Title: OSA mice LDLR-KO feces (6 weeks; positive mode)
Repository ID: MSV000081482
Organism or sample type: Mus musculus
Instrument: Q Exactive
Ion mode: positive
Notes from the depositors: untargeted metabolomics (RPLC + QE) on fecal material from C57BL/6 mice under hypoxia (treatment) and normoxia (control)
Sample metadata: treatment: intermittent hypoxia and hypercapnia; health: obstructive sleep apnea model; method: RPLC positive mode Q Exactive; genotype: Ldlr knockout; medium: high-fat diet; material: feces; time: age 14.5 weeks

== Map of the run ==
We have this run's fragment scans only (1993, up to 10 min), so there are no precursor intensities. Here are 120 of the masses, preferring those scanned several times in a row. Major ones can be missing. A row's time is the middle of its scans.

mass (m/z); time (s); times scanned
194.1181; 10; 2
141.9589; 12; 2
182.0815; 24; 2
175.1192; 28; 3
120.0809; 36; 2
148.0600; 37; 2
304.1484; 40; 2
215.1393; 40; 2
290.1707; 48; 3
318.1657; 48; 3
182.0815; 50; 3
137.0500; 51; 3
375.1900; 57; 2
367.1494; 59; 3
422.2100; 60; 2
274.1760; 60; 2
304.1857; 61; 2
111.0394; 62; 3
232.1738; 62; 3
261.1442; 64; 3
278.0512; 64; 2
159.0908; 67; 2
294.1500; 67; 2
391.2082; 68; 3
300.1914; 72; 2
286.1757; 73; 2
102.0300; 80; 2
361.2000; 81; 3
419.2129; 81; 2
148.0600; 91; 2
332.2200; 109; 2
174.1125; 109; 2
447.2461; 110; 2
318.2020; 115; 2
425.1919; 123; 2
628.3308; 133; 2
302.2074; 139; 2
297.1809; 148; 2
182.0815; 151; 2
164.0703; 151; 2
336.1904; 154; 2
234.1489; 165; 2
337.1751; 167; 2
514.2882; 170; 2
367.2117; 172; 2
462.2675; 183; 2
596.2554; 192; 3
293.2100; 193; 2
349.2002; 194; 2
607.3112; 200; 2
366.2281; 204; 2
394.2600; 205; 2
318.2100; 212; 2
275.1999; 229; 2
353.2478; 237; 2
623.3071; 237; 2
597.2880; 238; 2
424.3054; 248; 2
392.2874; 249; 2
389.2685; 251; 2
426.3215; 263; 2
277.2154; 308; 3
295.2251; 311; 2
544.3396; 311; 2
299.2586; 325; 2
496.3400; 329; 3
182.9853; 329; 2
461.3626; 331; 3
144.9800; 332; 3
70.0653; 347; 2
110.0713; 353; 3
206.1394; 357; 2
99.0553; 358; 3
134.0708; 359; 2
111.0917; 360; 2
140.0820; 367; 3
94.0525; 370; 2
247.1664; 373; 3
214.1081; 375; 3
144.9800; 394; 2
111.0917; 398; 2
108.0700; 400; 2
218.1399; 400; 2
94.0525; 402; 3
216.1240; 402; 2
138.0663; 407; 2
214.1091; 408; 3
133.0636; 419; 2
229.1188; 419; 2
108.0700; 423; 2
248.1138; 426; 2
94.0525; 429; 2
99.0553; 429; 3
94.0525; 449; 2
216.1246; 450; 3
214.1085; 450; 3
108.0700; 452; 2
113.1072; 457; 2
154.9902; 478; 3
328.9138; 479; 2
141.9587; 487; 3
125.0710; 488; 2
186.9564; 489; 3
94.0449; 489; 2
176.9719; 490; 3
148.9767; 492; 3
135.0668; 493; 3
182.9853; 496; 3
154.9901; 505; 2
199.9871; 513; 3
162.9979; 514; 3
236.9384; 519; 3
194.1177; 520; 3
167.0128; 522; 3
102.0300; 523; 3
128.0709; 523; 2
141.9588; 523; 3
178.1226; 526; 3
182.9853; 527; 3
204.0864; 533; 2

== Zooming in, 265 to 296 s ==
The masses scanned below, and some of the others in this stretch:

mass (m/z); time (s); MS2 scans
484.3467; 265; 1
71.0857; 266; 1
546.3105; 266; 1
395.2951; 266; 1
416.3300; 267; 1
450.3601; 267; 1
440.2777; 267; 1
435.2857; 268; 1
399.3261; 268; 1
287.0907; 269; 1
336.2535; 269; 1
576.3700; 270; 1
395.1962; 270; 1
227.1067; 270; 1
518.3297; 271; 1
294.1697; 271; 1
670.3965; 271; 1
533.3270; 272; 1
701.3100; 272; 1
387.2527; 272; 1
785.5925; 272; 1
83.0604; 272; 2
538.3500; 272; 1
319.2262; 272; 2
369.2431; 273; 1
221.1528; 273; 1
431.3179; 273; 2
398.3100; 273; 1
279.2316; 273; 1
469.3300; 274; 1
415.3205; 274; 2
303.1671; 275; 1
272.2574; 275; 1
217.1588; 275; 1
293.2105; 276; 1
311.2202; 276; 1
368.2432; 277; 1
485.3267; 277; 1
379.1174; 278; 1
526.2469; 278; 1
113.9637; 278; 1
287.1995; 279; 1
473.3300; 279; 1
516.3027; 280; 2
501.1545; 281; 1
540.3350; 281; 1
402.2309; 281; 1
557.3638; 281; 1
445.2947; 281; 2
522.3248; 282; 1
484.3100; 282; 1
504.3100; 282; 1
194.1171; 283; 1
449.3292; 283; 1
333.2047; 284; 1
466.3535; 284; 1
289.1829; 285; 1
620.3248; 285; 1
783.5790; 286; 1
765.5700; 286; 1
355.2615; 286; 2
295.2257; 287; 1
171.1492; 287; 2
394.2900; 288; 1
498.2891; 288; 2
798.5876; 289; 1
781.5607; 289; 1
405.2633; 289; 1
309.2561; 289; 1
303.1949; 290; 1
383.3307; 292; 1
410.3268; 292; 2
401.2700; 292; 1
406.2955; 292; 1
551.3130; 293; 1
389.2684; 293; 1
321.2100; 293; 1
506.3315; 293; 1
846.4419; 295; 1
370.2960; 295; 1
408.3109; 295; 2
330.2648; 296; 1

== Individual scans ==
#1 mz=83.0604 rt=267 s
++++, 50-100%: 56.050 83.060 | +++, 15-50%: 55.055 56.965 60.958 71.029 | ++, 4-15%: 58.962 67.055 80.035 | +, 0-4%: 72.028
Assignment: The ion is C4H7N2+. This scan alone may not settle the call.

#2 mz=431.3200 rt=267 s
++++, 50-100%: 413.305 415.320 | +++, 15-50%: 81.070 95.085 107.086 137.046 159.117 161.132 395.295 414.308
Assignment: Fragments with one fitting formula: 161.132 C12H17+, 107.086 C8H11+, 95.085 C7H11+, 81.070 C6H9+.

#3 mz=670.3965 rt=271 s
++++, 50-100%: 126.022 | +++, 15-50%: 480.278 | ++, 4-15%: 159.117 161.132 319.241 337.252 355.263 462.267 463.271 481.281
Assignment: Ion formula probably C35H60NO9S+. (p = 0.72).
Assigned peaks: 126.022 = C2H8NO3S+ | 159.117 = C12H15+ | 161.132 = C12H17+ | 319.241 = C24H31+ | 337.252 = C24H33O+ | 355.263 = C24H35O2+ | 480.278 = C26H42NO5S+

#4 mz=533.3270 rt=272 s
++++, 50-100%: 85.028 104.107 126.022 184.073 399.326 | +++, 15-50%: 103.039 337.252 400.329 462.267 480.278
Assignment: Candidate ion formulas, none certain: C26H49N2O7S+ 0.13. Fragments with one fitting formula: 104.107 C5H14NO+, 103.039 C4H7O3+, 85.028 C4H5O2+. Possible markers: 104.107 (choline).

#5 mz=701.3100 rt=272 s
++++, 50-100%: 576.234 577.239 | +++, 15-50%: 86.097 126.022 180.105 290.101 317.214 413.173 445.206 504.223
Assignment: Fragments with one fitting formula: 86.097 C5H12N+. Possible markers: 86.097 (leucine or isoleucine immonium).

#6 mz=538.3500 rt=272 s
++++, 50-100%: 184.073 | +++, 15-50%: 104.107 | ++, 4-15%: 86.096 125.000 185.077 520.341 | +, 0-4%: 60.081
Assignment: Probably LPC 18:1;O, C26H52NO8P, as [M+H]+. (p = 0.90).
Assigned peaks: 86.096 = C5H12N+ | 104.107 = C5H14NO+ | 125.000 = C2H6O4P+ | 184.073 = C5H15NO4P+ | 520.341 = C26H51NO7P+ loss of H2O

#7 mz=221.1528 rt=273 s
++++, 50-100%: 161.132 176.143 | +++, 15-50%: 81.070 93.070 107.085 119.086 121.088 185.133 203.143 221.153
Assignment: C14H21O2+; most likely C14H20O2 as [M+H]+. No structure assigned. (p = 0.70).
Assigned peaks: 81.070 = C6H9+ | 93.070 = C7H9+ | 107.085 = C8H11+ | 119.086 = C9H11+ | 161.132 = C12H17+ loss of C2H4O2 | 185.133 = C14H17+ loss of 2 H2O | 203.143 = C14H19O+ loss of H2O | 221.153 = C14H21O2+ precursor

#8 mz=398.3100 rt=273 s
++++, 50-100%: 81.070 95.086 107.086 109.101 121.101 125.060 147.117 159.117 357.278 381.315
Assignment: Fragments with one fitting formula: 159.117 C12H15+, 147.117 C11H15+, 121.101 C9H13+, 109.101 C8H13+, 107.086 C8H11+, 95.086 C7H11+, 81.070 C6H9+.

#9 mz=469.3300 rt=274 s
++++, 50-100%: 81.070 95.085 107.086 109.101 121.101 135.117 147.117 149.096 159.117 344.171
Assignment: Ion formula probably C28H46NaO4+. Another ion of the same compound would help confirm this. (p = 0.90).
Assigned peaks: 81.070 = C6H9+ | 95.085 = C7H11+ | 107.086 = C8H11+ | 109.101 = C8H13+ | 121.101 = C9H13+ | 135.117 = C10H15+ | 147.117 = C11H15+ | 149.096 = C10H13O+ | 159.117 = C12H15+

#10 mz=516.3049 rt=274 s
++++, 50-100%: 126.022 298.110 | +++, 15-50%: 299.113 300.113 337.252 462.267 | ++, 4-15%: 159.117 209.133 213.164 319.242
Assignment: Fragments with one fitting formula: 159.117 C12H15+.

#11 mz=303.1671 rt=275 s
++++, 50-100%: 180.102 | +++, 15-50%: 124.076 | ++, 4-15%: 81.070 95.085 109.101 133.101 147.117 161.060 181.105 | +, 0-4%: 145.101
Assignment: C17H23N2O3+; most likely C17H22N2O3 as [M+H]+. No structure assigned. (p = 0.72).
Assigned peaks: 81.070 = C6H9+ | 95.085 = C7H11+ | 109.101 = C8H13+ | 124.076 = C7H10NO+ | 133.101 = C10H13+ | 147.117 = C11H15+ | 161.060 = C10H9O2+ | 180.102 = C10H14NO2+

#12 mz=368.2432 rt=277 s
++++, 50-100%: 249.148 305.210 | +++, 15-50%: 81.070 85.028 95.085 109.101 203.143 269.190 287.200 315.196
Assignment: Ion formula probably C20H34NO5+. (p = 0.80).
Assigned peaks: 81.070 = C6H9+ | 85.028 = C4H5O2+ | 95.085 = C7H11+ | 109.101 = C8H13+ | 203.143 = C14H19O+ | 249.148 = C15H21O3+ | 269.190 = C19H25O+ | 287.200 = C19H27O2+ | 305.210 = C19H29O3+ loss of CH5NO2 | 315.196 = C20H27O3+ loss of 2 H2O + NH3

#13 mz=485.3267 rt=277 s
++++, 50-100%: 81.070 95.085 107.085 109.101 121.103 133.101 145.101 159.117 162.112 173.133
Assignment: The ion is C30H45O5+. This scan alone may not settle the call. (p = 0.97).
Assigned peaks: 81.070 = C6H9+ | 95.085 = C7H11+ | 107.085 = C8H11+ | 109.101 = C8H13+ | 121.103 = C9H13+ | 133.101 = C10H13+ | 145.101 = C11H13+ | 159.117 = C12H15+ | 173.133 = C13H17+

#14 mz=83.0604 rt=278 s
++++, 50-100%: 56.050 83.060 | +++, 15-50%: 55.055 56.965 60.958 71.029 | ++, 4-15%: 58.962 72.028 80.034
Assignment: The ion is C4H7N2+. This scan alone may not settle the call.

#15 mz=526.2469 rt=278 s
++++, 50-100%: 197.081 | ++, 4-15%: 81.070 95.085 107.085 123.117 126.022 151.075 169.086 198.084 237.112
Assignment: Fragments with one fitting formula: 123.117 C9H15+, 95.085 C7H11+.

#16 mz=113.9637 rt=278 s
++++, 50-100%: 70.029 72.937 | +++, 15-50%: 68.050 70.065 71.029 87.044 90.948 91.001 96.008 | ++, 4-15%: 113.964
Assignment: Probably not a sample metabolite as such: iron adduct ion, FeC2H4NO+. (p = 0.97)

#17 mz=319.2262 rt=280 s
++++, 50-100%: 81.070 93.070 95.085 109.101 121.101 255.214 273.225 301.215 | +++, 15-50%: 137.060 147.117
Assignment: Neutral losses: H2O to 301.215. Fragments with one fitting formula: 147.117 C11H15+, 121.101 C9H13+, 109.101 C8H13+, 95.085 C7H11+, 93.070 C7H9+, 81.070 C6H9+.

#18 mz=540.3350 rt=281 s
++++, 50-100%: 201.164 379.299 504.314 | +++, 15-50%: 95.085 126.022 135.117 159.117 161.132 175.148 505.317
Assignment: The ion is C29H50NO6S+. (p = 0.97). Class: Steroids and steroid derivatives. This scan alone may not settle the call.
Assigned peaks: 95.085 = C7H11+ | 126.022 = C2H8NO3S+ | 135.117 = C10H15+ | 159.117 = C12H15+ | 161.132 = C12H17+ | 175.148 = C13H19+ | 201.164 = C15H21+ | 379.299 = C27H39O+ | 504.314 = C29H46NO4S+ loss of 2 H2O

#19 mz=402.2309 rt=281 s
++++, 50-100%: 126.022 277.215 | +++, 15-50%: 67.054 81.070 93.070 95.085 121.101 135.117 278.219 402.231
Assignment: Tentatively the lipid FA 18:3;O amide of taurine (C20H35NO5S, [M+H]+). (p = 0.62).
Assigned peaks: 67.054 = C5H7+ | 81.070 = C6H9+ | 93.070 = C7H9+ | 95.085 = C7H11+ | 121.101 = C9H13+ | 126.022 = C2H8NO3S+ | 135.117 = C10H15+ | 277.215 = C18H29O2+ | 402.231 = C20H36NO5S+ precursor

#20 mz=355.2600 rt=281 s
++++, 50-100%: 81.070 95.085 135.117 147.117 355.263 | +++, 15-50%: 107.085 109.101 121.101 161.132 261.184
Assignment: Candidate ion formulas, none certain: C19H35N2O4+ 0.25. Fragments with one fitting formula: 147.117 C11H15+, 135.117 C10H15+, 121.101 C9H13+, 109.101 C8H13+, 107.085 C8H11+, 95.085 C7H11+, 81.070 C6H9+.

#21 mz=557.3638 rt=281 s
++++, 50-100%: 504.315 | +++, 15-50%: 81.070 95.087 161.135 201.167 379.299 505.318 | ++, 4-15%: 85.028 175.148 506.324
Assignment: C29H53N2O6S+; most likely C29H49NO6S as [M+NH4]+. No structure assigned. (p = 0.80). Class: Steroids and steroid derivatives.
Assigned peaks: 81.070 = C6H9+ | 85.028 = C4H5O2+ | 95.087 = C7H11+ | 161.135 = C9H21S+ | 175.148 = C13H19+ | 201.167 = C12H25S+ | 504.315 = C29H46NO4S+ loss of 2 H2O + NH3

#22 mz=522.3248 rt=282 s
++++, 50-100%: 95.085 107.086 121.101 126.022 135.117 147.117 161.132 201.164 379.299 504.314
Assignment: Comes out with scan 21, and together they fit one molecule, C29H49NO6S, as [M+NH4]+ there and [M+H-H2O]+ here. Going by this scan only: Candidate ion formulas, none certain: C29H48NO5S+ 0.65; C32H44NO5+ 0.33. Under C29H48NO5S+: assigned product ions: 504.314 C29H46NO4S+, 379.299 C27H39O+, 201.164 C15H21+, 161.132 C12H17+, 147.117 C11H15+, 135.117 C10H15+, 126.022 C2H8NO3S+, 121.101 C9H13+, 107.086 C8H11+, 95.085 C7H11+. Neutral losses: H2O to 504.314.

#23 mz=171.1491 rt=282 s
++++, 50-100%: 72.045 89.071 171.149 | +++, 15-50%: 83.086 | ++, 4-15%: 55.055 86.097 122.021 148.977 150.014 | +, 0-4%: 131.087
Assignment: Tentatively 3-Cyclohexyl-1,1-dimethylurea, CN(C)C(=O)NC1CCCCC1 (C9H18N2O, [M+H]+). (p = 0.62).
Assigned peaks: 55.055 = C4H7+ | 72.045 = C3H6NO+ loss of C6H13N | 83.086 = C6H11+ loss of C3H8N2O | 86.097 = C5H12N+ loss of C4H7NO | 89.071 = C3H9N2O+ loss of C6H10 | 171.149 = C9H19N2O+ precursor
Chance of each structure for C9H18N2O [M+H]+: 62% 3-Cyclohexyl-1,1-dimethylurea, CN(C)C(=O)NC1CCCCC1 | 38% none of these

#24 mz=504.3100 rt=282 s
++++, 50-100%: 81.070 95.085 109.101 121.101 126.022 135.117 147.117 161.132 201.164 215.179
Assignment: Ion formula probably C29H46NO4S+. Another ion of the same compound would help confirm this. (p = 0.83).
Assigned peaks: 81.070 = C6H9+ | 95.085 = C7H11+ | 109.101 = C8H13+ | 121.101 = C9H13+ | 126.022 = C2H8NO3S+ | 135.117 = C10H15+ | 147.117 = C11H15+ | 161.132 = C12H17+ | 201.164 = C15H21+ | 215.179 = C16H23+

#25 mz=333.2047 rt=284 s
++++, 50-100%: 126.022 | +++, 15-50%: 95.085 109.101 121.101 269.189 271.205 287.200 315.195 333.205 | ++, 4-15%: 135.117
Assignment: C20H29O4+; most likely C20H28O4 as [M+H]+. No structure assigned. (p = 0.71).
Assigned peaks: 95.085 = C7H11+ | 109.101 = C8H13+ | 121.101 = C9H13+ | 135.117 = C10H15+ | 269.189 = C19H25O+ loss of CH2O2 + H2O | 271.205 = C19H27O+ loss of CH2O3 | 287.200 = C19H27O2+ loss of CH2O2 | 315.195 = C20H27O3+ loss of H2O | 333.205 = C20H29O4+ precursor

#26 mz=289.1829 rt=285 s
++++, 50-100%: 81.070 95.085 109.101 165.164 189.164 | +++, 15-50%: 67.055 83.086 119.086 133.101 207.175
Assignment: Candidate ion formulas, none certain: C15H29O3S+ 0.35. Fragments with one fitting formula: 165.164 C12H21+, 109.101 C8H13+, 95.085 C7H11+, 83.086 C6H11+, 81.070 C6H9+, 67.055 C5H7+.

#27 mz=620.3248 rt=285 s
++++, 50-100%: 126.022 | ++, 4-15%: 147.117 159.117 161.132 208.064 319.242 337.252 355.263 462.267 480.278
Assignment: C33H50NO8S+; most likely C33H49NO8S as [M+H]+. No structure assigned. (p = 0.87). Class: Steroids and steroid derivatives.
Assigned peaks: 126.022 = C2H8NO3S+ | 147.117 = C11H15+ | 159.117 = C12H15+ | 161.132 = C12H17+ | 208.064 = C7H14NO4S+ | 319.242 = C24H31+ | 337.252 = C24H33O+ | 355.263 = C24H35O2+ | 462.267 = C26H40NO4S+

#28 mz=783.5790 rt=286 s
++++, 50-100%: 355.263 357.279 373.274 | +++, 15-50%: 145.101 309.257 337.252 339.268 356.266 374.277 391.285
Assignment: Ion formula probably C48H79O8+. (p = 0.59).
Assigned peaks: 145.101 = C11H13+ | 309.257 = C23H33+ | 337.252 = C24H33O+ | 339.268 = C24H35O+ | 355.263 = C24H35O2+ | 357.279 = C24H37O2+ | 373.274 = C24H37O3+ | 391.285 = C24H39O4+
Chance of each structure for C48H78O8 [M+H]+: 29% CC(CCC(=O)OC1CCC2(C)C(C1)CC(O)C1C2CC(O)C2(C)C(C(C)CCC(=O)O)CCC12)C1CCC2C3CCC4CC(O)CCC4(C)C3CC(O)C12C | 14% CC(CCC(=O)O)C1CCC2C3C(O)CC4CC(OC(=O)CCC(C)C5CCC6C7C(O)CC8CC(O)CCC8(C)C7CC(O)C56C)CCC4(C)C3CCC12C | 4% CC(CCC(=O)OC1CCC2(C)C(C1)CC(O)C1C2CC(O)C2(C)C(C(C)CCC(=O)O)CCC12)C1CCC2C3C(O)CC4CC(O)CCC4(C)C3CCC12C | 53% none of these

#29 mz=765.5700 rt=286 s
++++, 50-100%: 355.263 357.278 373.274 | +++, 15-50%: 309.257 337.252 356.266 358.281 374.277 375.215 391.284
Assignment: Ion formula probably C48H77O7+. (p = 0.66).
Assigned peaks: 309.257 = C23H33+ | 337.252 = C24H33O+ | 355.263 = C24H35O2+ | 357.278 = C24H37O2+ | 373.274 = C24H37O3+ | 375.215 = C22H31O5+ | 391.284 = C24H39O4+
Chance of each structure for C48H76O7 [M+H]+: 29% CC(CCC(=O)OC1CCC2(C)C(CCC3C2CC(O)C2(C)C(C(C)CCC(=O)O)CCC32)C1)C1CCC2C3CCC4CC(O)CCC4(C)C3CC(=O)C12C | 4% CC(CCC(=O)O)C1CCC2C3C(O)CC4CC(OC(=O)CCC(C)C5CCC6C7CCC8CC(O)CCC8(C)C7CC(=O)C56C)CCC4(C)C3CCC12C (in silico) | 67% none of these

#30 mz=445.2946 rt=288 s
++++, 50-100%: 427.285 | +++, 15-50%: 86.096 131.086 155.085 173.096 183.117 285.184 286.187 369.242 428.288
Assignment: Neutral losses: H2O to 427.285. Fragments with one fitting formula: 155.085 C12H11+, 131.086 C10H11+, 86.096 C5H12N+. Possible markers: 86.096 (leucine or isoleucine immonium).

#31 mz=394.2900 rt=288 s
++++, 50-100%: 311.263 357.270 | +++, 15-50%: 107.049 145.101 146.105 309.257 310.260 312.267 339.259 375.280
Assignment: Fragments with one fitting formula: 145.101 C11H13+.

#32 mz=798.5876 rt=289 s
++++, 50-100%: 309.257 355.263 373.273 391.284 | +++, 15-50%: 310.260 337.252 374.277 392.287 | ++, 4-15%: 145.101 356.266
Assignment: Likely 12-Ketolithocholic acid, CC(CCC(=O)O)C1CCC2C3CCC4CC(O)CCC4(C)C3CC(=O)C12C or a close isomer (C24H38O4, [2M+NH4]+). (p = 0.77). Class: Steroids and steroid derivatives. Another ion of the same compound would help confirm this.
Assigned peaks: 145.101 = C11H13+ | 309.257 = C23H33+ | 337.252 = C24H33O+ | 355.263 = C24H35O2+ | 373.273 = C24H37O3+ | 391.284 = C24H39O4+

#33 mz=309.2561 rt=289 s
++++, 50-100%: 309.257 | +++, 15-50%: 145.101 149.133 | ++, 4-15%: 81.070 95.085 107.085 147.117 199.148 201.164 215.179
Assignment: Ion formula probably C23H33+. (p = 0.78).
Assigned peaks: 81.070 = C6H9+ | 95.085 = C7H11+ | 107.085 = C8H11+ | 145.101 = C11H13+ | 147.117 = C11H15+ | 149.133 = C11H17+ | 199.148 = C15H19+ | 201.164 = C15H21+ | 215.179 = C16H23+ loss of C7H10 | 309.257 = C23H33+ precursor

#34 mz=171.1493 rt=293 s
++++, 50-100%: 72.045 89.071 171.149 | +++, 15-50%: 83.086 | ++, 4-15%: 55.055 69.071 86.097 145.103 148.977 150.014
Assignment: C9H19N2O+; most likely C9H18N2O as [M+H]+. No structure assigned. (p = 0.87).
Assigned peaks: 55.055 = C4H7+ | 69.071 = C5H9+ | 72.045 = C3H6NO+ loss of C6H13N | 83.086 = C6H11+ loss of C3H8N2O | 86.097 = C5H12N+ loss of C4H7NO | 89.071 = C3H9N2O+ loss of C6H10 | 171.149 = C9H19N2O+ precursor
Chance of each structure for C9H18N2O [M+H]+: 15% 3-Cyclohexyl-1,1-dimethylurea, CN(C)C(=O)NC1CCCCC1 | 85% none of these

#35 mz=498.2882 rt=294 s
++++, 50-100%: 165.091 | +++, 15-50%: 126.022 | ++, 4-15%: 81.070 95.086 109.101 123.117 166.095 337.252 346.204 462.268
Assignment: C26H44NO6S+; most likely C26H43NO6S as [M+H]+. No structure assigned. (p = 0.85). Class: Prenol lipids.
Assigned peaks: 81.070 = C6H9+ | 95.086 = C7H11+ | 109.101 = C8H13+ | 123.117 = C9H15+ | 126.022 = C2H8NO3S+ | 165.091 = C10H13O2+ | 337.252 = C24H33O+ | 462.268 = C26H40NO4S+ loss of 2 H2O
Chance of each structure for C26H43NO6S [M+H]+: 15% Cc1c(C)c2c(c(C)c1O)CCC(C)(CCCC(C)CCCC(C)C(=O)NCCS(=O)(=O)O)O2 (in silico) | 85% none of these

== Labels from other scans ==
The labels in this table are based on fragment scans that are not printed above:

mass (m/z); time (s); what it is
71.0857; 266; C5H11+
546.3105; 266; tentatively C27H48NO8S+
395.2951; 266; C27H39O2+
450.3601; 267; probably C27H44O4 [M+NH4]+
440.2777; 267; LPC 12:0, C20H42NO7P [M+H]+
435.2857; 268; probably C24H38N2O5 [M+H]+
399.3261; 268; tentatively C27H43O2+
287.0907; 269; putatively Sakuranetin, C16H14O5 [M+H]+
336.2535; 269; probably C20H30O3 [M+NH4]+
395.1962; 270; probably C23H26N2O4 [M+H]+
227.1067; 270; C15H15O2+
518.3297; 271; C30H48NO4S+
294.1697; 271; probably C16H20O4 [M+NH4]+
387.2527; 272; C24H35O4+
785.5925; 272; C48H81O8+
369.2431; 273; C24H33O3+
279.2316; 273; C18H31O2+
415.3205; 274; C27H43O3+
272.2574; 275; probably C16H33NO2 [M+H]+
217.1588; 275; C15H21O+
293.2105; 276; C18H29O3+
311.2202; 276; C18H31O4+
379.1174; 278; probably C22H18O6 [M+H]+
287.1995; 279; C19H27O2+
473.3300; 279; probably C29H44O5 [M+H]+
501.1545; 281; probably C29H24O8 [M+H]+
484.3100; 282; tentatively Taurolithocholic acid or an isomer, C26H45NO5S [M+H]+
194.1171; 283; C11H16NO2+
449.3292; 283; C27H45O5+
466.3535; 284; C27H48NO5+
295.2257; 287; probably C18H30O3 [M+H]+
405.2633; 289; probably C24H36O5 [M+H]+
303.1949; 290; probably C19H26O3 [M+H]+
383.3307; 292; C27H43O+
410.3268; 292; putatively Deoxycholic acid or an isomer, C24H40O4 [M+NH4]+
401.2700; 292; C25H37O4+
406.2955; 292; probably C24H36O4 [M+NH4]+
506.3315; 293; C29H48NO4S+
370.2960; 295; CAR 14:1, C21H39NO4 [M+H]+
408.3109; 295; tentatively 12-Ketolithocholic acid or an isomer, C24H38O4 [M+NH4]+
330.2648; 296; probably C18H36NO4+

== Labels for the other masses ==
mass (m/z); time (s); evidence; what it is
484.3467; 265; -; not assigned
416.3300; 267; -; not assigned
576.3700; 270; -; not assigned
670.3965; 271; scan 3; tentatively C35H60NO9S+
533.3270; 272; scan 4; not assigned
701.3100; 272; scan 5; not assigned
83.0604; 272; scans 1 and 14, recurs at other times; probably C4H7N2+ (perhaps background, or a peak's tail)
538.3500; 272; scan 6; likely LPC 18:1;O, C26H52NO8P [M+H]+
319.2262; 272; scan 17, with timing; probably [M+H]+ of the molecule that gives 336.2535 (C20H30O3)
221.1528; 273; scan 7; probably C14H20O2 [M+H]+
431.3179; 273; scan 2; not assigned
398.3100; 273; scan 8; not assigned
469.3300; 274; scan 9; tentatively C28H46NaO4+
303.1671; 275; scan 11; probably C17H22N2O3 [M+H]+
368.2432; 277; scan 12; tentatively C20H34NO5+
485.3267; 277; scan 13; probably C30H45O5+
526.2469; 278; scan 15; not assigned
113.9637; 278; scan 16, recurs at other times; probably an iron adduct ion (perhaps background, or a peak's tail)
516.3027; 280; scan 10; not assigned
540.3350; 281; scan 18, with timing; probably [M+H]+ of the molecule that gives 557.3638 (C29H49NO6S)
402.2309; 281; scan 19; tentatively FA 18:3;O amide of taurine, C20H35NO5S [M+H]+
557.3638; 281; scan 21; probably C29H49NO6S [M+NH4]+
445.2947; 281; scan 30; not assigned
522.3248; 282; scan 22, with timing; probably [M+H-H2O]+ of the molecule that gives 557.3638 (C29H49NO6S)
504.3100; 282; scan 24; tentatively C29H46NO4S+
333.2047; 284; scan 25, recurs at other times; probably C20H28O4 [M+H]+ (perhaps background, or a peak's tail)
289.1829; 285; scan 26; not assigned
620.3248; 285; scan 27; probably C33H49NO8S [M+H]+
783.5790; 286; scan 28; tentatively C48H79O8+
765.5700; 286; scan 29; tentatively C48H77O7+
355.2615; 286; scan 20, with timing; probably [M+H-2H2O]+ of the molecule that gives 798.5876 (likely 12-Ketolithocholic acid or an isomer)
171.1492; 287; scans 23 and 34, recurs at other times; tentatively 3-Cyclohexyl-1,1-dimethylurea, C9H18N2O [M+H]+ (perhaps background, or a peak's tail)
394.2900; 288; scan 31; not assigned
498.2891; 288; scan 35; probably C26H43NO6S [M+H]+
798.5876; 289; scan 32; likely 12-Ketolithocholic acid or an isomer, C24H38O4 [2M+NH4]+
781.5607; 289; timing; probably [2M+H]+ of the molecule that gives 798.5876 (likely 12-Ketolithocholic acid or an isomer)
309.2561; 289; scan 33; tentatively C23H33+
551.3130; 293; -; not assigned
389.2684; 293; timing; probably [M+H]+ of the molecule that gives 406.2955 (C24H36O4)
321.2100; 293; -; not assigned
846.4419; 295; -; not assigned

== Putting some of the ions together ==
- At 269 s, 2 masses probably come from one molecule, C20H30O3: 336.2535 [M+NH4]+ and 319.2262 [M+H]+.
- At 281 s, 3 masses probably come from one molecule, C29H49NO6S: 557.3638 [M+NH4]+, 540.3350 [M+H]+ and 522.3248 [M+H-H2O]+.
- At 289 s, 3 masses probably come from one molecule, likely 12-Ketolithocholic acid or an isomer (C24H38O4): 798.5876 [2M+NH4]+, 355.2615 [M+H-2H2O]+ and 781.5607 [2M+H]+.
- At 292 s, 2 masses probably come from one molecule, C24H36O4: 406.2955 [M+NH4]+ and 389.2684 [M+H]+.